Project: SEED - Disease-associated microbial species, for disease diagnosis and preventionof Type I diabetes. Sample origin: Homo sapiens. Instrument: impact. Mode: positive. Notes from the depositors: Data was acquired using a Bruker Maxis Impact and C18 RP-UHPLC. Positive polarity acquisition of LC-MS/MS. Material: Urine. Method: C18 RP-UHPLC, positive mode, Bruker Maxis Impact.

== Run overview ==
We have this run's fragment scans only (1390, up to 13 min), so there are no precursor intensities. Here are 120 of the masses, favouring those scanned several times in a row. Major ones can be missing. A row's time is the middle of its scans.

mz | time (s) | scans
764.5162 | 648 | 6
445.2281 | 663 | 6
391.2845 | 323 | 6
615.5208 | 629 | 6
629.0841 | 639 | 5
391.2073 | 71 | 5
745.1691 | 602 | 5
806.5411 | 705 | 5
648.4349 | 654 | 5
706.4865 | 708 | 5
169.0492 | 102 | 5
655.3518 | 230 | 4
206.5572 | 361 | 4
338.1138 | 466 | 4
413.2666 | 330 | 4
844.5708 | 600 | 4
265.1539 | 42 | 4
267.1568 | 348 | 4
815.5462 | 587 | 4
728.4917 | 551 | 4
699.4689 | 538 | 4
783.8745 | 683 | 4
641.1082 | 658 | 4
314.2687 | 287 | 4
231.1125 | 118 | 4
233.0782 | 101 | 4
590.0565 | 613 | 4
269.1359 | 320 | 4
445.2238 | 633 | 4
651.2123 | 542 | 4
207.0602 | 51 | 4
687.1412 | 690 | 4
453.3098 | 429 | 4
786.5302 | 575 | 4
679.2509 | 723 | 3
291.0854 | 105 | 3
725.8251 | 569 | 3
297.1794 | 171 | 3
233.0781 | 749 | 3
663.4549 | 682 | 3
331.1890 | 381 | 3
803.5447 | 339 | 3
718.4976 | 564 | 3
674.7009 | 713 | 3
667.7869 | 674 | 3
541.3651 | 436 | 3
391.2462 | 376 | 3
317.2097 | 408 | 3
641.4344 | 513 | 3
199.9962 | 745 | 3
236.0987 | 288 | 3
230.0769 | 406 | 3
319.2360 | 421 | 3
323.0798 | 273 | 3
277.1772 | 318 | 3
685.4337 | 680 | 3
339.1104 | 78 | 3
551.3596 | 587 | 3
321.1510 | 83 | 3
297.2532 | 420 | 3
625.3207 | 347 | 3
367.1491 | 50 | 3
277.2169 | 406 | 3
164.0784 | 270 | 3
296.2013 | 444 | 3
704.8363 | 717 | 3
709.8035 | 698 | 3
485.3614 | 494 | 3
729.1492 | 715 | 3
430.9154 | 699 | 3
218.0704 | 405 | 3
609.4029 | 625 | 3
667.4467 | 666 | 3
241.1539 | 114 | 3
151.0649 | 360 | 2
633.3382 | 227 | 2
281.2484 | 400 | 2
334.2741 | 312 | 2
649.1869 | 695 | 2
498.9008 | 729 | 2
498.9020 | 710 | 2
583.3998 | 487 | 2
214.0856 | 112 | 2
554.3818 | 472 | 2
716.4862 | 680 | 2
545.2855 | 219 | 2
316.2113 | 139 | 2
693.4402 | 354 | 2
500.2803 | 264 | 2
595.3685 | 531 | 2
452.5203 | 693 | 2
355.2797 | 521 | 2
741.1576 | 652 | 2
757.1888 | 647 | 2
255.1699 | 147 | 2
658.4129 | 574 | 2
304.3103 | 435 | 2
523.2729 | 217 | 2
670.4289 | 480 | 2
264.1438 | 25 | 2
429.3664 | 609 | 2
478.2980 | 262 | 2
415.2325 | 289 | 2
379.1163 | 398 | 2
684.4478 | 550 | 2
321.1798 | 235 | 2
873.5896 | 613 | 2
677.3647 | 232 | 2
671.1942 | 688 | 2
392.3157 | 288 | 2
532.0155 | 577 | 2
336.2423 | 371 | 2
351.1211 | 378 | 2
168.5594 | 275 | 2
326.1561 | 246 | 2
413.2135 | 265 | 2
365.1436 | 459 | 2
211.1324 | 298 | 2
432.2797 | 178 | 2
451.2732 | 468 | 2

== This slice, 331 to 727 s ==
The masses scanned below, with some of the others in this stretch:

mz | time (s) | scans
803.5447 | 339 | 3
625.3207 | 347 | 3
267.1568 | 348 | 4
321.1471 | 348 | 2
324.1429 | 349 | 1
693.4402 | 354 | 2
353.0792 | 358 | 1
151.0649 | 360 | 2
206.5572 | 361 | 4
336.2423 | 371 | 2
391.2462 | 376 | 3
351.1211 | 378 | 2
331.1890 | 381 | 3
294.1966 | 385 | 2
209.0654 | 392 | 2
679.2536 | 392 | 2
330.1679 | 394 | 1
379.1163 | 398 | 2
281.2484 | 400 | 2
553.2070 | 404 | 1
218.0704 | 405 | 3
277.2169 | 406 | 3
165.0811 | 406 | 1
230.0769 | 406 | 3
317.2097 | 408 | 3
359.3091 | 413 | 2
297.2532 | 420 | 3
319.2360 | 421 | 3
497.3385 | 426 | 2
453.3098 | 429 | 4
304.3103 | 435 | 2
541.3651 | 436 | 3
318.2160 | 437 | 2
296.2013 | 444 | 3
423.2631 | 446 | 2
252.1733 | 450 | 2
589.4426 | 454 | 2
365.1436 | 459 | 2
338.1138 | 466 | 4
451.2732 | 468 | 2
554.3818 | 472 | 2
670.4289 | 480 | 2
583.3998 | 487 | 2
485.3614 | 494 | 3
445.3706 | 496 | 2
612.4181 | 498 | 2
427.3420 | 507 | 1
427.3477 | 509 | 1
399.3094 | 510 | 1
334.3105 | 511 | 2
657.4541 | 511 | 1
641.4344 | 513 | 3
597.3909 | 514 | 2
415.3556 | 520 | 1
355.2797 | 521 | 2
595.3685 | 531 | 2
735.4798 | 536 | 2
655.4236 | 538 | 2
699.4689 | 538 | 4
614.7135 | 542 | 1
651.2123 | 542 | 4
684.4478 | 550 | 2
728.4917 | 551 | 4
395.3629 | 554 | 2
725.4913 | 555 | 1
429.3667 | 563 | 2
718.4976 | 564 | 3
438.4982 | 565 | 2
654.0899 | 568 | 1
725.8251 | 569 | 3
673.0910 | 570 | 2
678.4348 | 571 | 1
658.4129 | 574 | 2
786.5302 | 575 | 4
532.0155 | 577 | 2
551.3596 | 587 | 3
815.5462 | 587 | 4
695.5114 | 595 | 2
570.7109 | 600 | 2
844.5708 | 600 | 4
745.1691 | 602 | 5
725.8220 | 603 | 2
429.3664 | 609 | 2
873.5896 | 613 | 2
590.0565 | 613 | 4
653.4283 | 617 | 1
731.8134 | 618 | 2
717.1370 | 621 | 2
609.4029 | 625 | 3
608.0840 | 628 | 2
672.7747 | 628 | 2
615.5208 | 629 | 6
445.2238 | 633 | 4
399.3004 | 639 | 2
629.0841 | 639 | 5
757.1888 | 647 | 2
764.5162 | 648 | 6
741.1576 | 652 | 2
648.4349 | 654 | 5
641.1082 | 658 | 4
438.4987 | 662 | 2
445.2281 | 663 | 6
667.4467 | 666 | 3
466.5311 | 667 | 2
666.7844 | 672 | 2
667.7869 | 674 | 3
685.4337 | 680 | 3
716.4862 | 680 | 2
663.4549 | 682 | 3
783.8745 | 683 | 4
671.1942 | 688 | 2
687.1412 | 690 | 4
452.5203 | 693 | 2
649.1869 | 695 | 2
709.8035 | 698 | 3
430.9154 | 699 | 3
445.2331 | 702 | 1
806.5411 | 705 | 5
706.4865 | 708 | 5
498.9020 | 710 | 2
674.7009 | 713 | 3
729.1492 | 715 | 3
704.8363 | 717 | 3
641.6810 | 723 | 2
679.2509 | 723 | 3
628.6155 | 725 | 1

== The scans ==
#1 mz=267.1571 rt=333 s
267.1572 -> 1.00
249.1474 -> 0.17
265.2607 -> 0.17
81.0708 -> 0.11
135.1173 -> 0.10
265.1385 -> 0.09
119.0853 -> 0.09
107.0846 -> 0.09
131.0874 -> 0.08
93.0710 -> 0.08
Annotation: Losses from the precursor: H2O to 249.1474. Ion formula probably C15H23O4+. A better scan would help confirm this.

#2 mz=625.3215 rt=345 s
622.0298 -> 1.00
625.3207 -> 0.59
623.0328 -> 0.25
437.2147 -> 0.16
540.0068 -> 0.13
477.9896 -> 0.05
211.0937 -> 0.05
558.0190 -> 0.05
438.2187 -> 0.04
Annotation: Ion formula probably C30H50NaO12+. A better scan would help confirm this. Some main peaks are unassigned, so the spectrum may be mixed.

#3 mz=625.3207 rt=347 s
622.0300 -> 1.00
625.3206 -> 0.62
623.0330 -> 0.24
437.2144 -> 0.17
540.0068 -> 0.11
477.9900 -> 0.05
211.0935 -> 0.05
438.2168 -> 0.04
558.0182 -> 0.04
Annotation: Ion formula probably C30H50NaO12+. A better scan would help confirm this. Some main peaks are unassigned, so the spectrum may be mixed.

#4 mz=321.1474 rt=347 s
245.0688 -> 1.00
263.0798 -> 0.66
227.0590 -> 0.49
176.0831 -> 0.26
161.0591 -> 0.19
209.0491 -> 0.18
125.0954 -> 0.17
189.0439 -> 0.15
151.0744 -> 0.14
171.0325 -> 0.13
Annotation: No annotation.

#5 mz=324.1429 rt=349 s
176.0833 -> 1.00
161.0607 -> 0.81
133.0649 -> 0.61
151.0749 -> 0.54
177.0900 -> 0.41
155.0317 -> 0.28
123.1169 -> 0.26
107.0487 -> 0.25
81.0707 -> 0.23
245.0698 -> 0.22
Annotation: Ion formula probably C14H23NNaO6+. This spectrum alone may not be enough to confirm it. Confidence 0.58.

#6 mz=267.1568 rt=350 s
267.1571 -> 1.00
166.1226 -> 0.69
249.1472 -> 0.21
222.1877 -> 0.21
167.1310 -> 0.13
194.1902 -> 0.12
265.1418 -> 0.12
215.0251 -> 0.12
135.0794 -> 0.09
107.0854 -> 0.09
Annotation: Losses from the precursor: H2O to 249.1472. Ion formula probably C15H23O4+. A better scan would help confirm this.

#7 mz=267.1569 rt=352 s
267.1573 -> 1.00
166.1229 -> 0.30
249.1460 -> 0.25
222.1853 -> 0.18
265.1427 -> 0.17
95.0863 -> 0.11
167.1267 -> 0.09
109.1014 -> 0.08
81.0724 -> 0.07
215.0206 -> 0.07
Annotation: Losses from the precursor: H2O to 249.1460. Composition C15H23O4+; not identified further. A better scan would help confirm this.

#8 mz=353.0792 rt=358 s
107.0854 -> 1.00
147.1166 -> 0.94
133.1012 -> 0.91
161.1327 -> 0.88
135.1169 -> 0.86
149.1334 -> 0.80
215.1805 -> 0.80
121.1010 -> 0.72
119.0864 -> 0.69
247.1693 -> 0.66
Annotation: Ion formula probably C18H18KO5+. A better scan would help confirm this.

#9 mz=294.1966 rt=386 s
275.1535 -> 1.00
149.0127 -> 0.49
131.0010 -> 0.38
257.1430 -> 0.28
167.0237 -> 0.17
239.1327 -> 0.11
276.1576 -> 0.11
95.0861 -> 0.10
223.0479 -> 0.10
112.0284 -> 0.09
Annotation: Low-mass fragments fit 95.0861 C7H11+.

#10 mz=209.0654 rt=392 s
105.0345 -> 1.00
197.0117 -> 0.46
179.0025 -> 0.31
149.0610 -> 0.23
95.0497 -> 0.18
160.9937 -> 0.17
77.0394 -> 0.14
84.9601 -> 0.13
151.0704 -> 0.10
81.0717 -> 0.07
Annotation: Possibly a dimer of the ion at 105.0345. Low-mass fragments fit 95.0497 C6H7O+, 77.0394 C6H5+.

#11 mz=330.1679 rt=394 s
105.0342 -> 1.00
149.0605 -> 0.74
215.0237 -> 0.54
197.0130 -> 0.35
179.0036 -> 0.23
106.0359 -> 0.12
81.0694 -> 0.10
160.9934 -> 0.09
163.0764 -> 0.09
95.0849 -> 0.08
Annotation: Low-mass fragments fit 95.0849 C7H11+, 81.0694 C6H9+.

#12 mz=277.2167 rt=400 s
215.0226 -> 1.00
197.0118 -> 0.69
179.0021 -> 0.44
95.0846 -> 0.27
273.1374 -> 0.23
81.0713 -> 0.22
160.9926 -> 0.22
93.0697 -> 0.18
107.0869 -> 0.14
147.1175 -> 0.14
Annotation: Fragments: 147.1175 C11H15+, 95.0846 C7H11+, 93.0697 C7H9+. Ion formula probably C18H29O2+. Some main peaks are unassigned, so the spectrum may be mixed.

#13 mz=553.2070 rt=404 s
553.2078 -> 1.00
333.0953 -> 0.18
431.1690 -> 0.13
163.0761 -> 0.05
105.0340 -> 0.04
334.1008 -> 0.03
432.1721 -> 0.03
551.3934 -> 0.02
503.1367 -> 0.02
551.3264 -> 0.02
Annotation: Fragment formulas: 163.0761 C10H11O2+, 105.0340 C7H5O+. Likely formula C28H34O10 ([M+Na]+, ion C28H34NaO10+). Confidence 0.72.
Ranked candidates for C28H34O10 [M+Na]+: bis[2-(2-benzoyloxyethoxy)ethyl] hexanedioate, O=C(CCCCC(=O)OCCOCCOC(=O)c1ccccc1)OCCOCCOC(=O)c1ccccc1: 0.07 | O=C(CCC(=O)OCCOCCOC(=O)c1ccccc1)OCCCOCCCOC(=O)c1ccccc1 (in silico): 0.04 | none of these: 0.89

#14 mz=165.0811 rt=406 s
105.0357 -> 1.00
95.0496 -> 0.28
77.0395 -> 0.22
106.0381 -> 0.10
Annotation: Unassigned.

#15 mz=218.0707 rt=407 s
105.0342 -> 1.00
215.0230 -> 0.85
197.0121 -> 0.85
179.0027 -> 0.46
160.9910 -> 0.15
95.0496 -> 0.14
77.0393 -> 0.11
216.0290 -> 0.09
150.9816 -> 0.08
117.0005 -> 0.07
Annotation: Low-mass fragments fit 95.0496 C6H7O+, 77.0393 C6H5+.

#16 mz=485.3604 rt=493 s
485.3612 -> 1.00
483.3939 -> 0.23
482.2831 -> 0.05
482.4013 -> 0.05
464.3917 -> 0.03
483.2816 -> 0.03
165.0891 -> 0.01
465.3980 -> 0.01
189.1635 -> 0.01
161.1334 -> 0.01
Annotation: Ion formula probably C29H50NaO4+. This ion alone may not settle the call.

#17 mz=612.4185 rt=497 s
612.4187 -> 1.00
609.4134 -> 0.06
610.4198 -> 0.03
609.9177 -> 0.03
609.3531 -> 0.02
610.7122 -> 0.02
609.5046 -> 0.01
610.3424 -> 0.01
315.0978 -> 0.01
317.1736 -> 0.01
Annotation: Unknown.

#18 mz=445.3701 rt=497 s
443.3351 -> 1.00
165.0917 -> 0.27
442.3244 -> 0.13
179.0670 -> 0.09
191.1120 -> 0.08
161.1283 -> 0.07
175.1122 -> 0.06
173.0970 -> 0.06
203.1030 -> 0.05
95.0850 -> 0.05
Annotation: Low-mass fragments fit 165.0917 C10H13O2+, 95.0850 C7H11+.

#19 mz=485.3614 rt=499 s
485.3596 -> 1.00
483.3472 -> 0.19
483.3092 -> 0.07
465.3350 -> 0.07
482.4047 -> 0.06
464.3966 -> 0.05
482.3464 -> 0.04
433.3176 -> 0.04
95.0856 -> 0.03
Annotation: Ion formula probably C29H50NaO4+. This ion alone may not settle the call.

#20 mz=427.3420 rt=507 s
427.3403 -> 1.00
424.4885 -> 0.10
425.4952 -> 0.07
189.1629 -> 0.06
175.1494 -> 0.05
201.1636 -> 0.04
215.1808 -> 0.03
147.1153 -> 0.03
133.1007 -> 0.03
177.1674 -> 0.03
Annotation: Low-mass fragments fit 133.1007 C10H13+.

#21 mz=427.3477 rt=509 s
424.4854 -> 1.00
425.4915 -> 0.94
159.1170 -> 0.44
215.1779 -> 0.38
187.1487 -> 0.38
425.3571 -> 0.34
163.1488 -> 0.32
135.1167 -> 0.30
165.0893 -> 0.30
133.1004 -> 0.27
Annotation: Low-mass fragments fit 163.1488 C12H19+, 159.1170 C12H15+, 135.1167 C10H15+, 133.1004 C10H13+.

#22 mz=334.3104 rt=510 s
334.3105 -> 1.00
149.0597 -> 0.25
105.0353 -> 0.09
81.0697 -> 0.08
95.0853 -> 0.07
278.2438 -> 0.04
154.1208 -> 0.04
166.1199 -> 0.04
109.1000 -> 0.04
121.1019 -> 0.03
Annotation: Ion formula probably C22H40NO+.

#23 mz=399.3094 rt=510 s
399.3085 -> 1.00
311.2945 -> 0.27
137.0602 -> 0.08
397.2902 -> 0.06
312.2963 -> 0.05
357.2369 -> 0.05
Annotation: Tentative formulas, best first: C23H43O5+ 0.33.

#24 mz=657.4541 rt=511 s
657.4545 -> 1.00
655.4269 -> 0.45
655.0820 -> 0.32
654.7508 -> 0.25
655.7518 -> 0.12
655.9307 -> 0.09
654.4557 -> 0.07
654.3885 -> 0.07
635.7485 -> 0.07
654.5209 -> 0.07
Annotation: Ion formula probably C34H66NaO10+. This spectrum alone may not be enough to confirm it. Some main peaks are unassigned, so the spectrum may be mixed.

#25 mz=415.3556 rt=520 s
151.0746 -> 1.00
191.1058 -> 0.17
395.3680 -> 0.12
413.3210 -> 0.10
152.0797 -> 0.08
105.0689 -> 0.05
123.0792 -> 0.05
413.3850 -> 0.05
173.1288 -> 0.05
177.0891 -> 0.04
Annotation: Fragments: 191.1058 C12H15O2+, 151.0746 C9H11O2+, 123.0792 C8H11O+, 105.0689 C8H9+. Ion formula probably C28H47O2+. Confidence 0.87. Class: Prenol lipids.
Ranked candidates for C28H46O2 [M+H]+: CC(C)=CCCC(C)CCCC(C)CCCC1(C)CCc2cc(O)c(C)c(C)c2O1: 0.28 | CC(C)=CCCC(C)CCCC(C)CCCC1(C)CCc2c(C)c(O)cc(C)c2O1: 0.13 | none of these: 0.59

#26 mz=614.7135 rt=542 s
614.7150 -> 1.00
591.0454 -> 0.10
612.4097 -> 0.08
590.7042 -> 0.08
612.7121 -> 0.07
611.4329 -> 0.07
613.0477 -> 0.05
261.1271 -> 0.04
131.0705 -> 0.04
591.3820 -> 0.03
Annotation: Low-mass fragments fit 131.0705 C6H11O3+.

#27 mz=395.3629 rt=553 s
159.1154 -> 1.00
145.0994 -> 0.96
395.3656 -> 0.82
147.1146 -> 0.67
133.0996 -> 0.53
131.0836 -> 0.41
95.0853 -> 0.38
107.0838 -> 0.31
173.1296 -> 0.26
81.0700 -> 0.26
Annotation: Low-mass fragments fit 95.0853 C7H11+, 81.0700 C6H9+.

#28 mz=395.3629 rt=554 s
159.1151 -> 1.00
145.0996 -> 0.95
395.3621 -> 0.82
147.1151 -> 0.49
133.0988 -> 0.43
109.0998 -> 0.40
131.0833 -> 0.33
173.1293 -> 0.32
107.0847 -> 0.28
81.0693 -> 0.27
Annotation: Low-mass fragments fit 81.0693 C6H9+.

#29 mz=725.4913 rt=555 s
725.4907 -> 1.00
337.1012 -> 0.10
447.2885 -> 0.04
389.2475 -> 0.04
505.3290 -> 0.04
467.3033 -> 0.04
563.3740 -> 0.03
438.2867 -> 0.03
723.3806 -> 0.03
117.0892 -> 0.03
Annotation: Unassigned.

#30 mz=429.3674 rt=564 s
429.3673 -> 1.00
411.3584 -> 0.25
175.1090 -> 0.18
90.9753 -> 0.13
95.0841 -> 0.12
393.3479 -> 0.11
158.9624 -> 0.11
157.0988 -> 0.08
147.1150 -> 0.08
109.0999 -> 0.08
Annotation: Losses from the precursor: H2O to 411.3584, 2 H2O to 393.3479.

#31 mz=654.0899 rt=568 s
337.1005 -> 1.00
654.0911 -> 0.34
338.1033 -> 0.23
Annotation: Tentative formulas, best first: C30H24NO14S+ 0.17.

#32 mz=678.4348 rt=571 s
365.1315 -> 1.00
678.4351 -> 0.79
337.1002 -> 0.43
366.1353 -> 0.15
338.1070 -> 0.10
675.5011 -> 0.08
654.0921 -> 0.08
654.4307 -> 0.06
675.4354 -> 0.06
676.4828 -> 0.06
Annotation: Tentative formulas, best first: C34H65NO10P+ 0.25.

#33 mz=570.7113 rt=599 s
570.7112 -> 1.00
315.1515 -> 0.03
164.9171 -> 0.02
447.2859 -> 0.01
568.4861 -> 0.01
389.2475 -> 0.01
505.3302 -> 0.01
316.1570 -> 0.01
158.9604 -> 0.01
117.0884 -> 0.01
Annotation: Reads as inorganic or metal-containing ion. A better scan would help confirm this. Confidence 0.64.

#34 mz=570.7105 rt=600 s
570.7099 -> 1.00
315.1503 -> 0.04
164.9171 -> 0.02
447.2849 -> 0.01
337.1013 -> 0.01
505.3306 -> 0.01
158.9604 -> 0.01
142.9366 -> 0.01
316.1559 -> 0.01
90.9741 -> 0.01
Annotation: Reads as inorganic or metal-containing ion. A better scan would help confirm this. Confidence 0.78.

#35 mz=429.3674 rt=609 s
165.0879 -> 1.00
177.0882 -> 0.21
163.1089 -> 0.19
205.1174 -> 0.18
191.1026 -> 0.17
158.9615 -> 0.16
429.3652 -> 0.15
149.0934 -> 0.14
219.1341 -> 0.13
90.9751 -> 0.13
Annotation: Tentative formulas, best first: C24H49N2O4+ 0.23.

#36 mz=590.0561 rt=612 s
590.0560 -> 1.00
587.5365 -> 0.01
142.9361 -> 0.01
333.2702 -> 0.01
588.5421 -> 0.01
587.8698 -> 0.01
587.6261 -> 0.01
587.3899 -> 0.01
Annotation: Reads as inorganic or metal-containing ion. A better scan would help confirm this. Confidence 0.64.

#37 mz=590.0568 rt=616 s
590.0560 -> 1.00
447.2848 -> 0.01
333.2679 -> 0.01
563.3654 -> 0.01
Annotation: Reads as inorganic or metal-containing ion. A better scan would help confirm this. Confidence 0.72.

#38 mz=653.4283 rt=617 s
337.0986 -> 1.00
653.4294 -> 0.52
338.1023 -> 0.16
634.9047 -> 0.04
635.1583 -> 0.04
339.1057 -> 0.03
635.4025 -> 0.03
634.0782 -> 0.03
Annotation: Tentative formulas, best first: C35H62N2O7P+ 0.08.

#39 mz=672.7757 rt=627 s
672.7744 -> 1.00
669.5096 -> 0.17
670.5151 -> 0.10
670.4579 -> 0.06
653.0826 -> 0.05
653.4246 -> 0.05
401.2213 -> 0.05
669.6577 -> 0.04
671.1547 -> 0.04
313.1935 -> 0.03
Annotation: Reads as inorganic or metal-containing ion. A better scan would help confirm this. Confidence 0.76.

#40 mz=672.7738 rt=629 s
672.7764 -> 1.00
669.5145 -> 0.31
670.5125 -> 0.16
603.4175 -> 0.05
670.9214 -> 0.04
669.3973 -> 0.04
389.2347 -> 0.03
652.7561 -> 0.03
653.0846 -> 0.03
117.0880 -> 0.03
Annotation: Reads as inorganic or metal-containing ion. A better scan would help confirm this. Confidence 0.74.

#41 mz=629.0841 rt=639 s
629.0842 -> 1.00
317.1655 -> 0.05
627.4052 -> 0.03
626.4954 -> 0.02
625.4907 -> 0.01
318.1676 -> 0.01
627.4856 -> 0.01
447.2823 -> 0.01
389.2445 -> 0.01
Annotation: Reads as inorganic or metal-containing ion. A better scan would help confirm this. Confidence 0.70.

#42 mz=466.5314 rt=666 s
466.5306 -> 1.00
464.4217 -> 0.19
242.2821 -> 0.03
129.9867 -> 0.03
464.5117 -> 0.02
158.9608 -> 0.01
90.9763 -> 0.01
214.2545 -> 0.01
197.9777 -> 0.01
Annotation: Reads as inorganic or metal-containing ion. A better scan would help confirm this. Confidence 0.54.

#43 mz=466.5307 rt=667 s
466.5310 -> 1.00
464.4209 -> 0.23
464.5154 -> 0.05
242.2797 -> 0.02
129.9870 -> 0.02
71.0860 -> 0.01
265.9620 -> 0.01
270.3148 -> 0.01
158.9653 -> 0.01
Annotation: Assigned ions: 270.3148 C18H40N+, 71.0860 C5H11+. Ion formula probably C32H68N+.

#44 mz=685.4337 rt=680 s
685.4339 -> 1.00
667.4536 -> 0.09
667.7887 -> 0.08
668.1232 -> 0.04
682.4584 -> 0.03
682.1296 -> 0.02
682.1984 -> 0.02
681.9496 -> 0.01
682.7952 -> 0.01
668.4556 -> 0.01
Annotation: Composition C42H63NaO4P+; not identified further. This ion alone may not settle the call.

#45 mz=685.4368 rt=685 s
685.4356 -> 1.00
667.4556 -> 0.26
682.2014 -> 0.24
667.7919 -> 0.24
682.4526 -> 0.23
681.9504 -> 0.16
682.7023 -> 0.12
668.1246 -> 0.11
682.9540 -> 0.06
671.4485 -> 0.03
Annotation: Ion formula probably C42H63NaO4P+. This ion alone may not settle the call. Some main peaks are unassigned, so the spectrum may be mixed.

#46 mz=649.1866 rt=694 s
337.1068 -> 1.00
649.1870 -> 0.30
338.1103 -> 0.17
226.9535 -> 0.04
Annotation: Tentative formulas, best first: C29H33N2O15+ 0.08.

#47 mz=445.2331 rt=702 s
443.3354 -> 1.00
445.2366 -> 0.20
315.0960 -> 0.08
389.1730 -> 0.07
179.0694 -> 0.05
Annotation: Ion formula probably C20H39NaO7P+. This spectrum alone may not be enough to confirm it. Some main peaks are unassigned, so the spectrum may be mixed.

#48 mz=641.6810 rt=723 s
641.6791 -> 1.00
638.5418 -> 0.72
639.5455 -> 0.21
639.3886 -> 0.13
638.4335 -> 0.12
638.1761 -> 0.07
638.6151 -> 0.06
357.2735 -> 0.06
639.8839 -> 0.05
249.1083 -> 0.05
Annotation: Reads as inorganic or metal-containing ion. Confidence 0.80.

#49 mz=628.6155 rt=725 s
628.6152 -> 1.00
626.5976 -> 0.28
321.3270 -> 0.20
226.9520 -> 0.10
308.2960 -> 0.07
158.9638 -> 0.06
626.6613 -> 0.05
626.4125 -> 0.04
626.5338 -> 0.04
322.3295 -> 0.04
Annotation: Fragment formulas: 321.3270 C21H41N2+, 308.2960 C20H38NO+. Likely formula C41H78N3O ([M]+, ion C41H78N3O+).

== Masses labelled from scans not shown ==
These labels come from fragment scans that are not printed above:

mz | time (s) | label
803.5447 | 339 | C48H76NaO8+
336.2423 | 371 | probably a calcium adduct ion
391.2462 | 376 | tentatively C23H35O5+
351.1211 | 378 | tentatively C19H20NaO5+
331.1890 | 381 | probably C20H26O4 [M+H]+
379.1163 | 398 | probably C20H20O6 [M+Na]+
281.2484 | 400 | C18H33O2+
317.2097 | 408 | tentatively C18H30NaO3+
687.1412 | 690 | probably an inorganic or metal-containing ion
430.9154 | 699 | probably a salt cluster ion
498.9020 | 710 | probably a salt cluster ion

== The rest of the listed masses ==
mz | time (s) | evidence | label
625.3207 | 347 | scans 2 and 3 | tentatively C30H50NaO12+ (the spectrum may be mixed)
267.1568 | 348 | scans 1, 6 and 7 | tentatively C15H23O4+
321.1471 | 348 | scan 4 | no label
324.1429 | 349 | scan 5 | tentatively C14H23NNaO6+
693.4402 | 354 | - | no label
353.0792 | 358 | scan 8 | tentatively C18H18KO5+
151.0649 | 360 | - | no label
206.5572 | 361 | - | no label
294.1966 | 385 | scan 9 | no label
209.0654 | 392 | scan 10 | no label
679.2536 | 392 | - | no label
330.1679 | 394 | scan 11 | no label
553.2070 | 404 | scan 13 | probably C28H34O10 [M+Na]+
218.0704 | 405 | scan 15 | no label
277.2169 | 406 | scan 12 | tentatively C18H29O2+ (the spectrum may be mixed)
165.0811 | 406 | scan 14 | no label
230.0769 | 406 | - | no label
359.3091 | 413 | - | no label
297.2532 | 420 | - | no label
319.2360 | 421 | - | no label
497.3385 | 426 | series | probably an ethoxylated polymer, in a series with steps of C2H4O
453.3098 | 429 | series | probably an ethoxylated polymer, in a series with steps of C2H4O
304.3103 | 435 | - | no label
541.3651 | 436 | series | probably an ethoxylated polymer, in a series with steps of C2H4O
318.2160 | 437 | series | probably an ethoxylated polymer, in a series with steps of C2H4O
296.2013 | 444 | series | probably an ethoxylated polymer, in a series with steps of C2H4O
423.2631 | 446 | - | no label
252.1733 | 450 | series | probably an ethoxylated polymer, in a series with steps of C2H4O
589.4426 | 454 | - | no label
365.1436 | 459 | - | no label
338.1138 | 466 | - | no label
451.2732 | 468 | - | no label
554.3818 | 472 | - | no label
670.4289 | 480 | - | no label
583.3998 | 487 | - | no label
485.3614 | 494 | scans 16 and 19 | tentatively C29H50NaO4+
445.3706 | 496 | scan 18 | no label
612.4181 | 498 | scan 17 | no label
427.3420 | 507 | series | probably an ethoxylated polymer, in a series with steps of C2H4O
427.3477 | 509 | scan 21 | no label
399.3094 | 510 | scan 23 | no label
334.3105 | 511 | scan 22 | tentatively C22H40NO+
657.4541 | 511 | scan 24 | tentatively C34H66NaO10+ (the spectrum may be mixed)
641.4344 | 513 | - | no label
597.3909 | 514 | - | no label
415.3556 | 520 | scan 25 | tentatively C28H47O2+
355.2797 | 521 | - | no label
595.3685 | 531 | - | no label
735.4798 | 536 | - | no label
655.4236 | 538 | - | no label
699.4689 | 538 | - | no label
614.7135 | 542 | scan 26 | no label
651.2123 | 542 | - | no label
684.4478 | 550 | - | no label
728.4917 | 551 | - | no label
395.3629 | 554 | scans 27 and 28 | no label
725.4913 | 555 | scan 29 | no label
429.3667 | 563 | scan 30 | no label
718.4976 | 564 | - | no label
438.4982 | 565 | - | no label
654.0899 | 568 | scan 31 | no label
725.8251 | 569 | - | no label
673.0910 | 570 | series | probably an ethoxylated polymer, in a series with steps of C2H4O
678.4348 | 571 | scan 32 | no label
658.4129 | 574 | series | probably an ethoxylated polymer, in a series with steps of C2H4O
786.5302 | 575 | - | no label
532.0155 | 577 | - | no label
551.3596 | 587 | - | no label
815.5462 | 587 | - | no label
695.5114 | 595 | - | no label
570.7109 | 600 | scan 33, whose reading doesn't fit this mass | no label
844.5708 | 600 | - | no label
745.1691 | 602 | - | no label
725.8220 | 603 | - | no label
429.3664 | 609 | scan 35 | no label
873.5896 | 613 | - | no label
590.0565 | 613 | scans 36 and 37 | probably an inorganic or metal-containing ion
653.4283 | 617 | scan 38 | no label
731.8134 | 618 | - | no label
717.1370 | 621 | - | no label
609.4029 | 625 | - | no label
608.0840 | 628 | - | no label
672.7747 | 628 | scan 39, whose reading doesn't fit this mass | no label
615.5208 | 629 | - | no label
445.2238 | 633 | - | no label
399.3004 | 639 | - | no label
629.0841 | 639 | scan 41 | probably an inorganic or metal-containing ion
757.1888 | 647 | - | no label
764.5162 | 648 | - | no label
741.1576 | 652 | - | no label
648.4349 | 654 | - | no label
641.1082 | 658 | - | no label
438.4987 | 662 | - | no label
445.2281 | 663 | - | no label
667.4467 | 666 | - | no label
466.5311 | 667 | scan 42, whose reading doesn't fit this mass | no label
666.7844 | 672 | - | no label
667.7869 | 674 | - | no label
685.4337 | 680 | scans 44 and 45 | probably C42H63NaO4P+
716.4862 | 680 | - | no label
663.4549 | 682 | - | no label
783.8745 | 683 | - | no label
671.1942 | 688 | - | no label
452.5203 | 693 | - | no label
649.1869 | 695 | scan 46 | no label
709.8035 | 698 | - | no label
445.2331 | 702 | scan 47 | tentatively C20H39NaO7P+ (the spectrum may be mixed)
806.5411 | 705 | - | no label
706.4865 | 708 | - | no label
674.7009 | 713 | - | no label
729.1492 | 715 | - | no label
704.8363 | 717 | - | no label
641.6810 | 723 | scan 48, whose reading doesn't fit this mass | no label
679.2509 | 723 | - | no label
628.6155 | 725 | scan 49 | probably C41H78N3O [M]+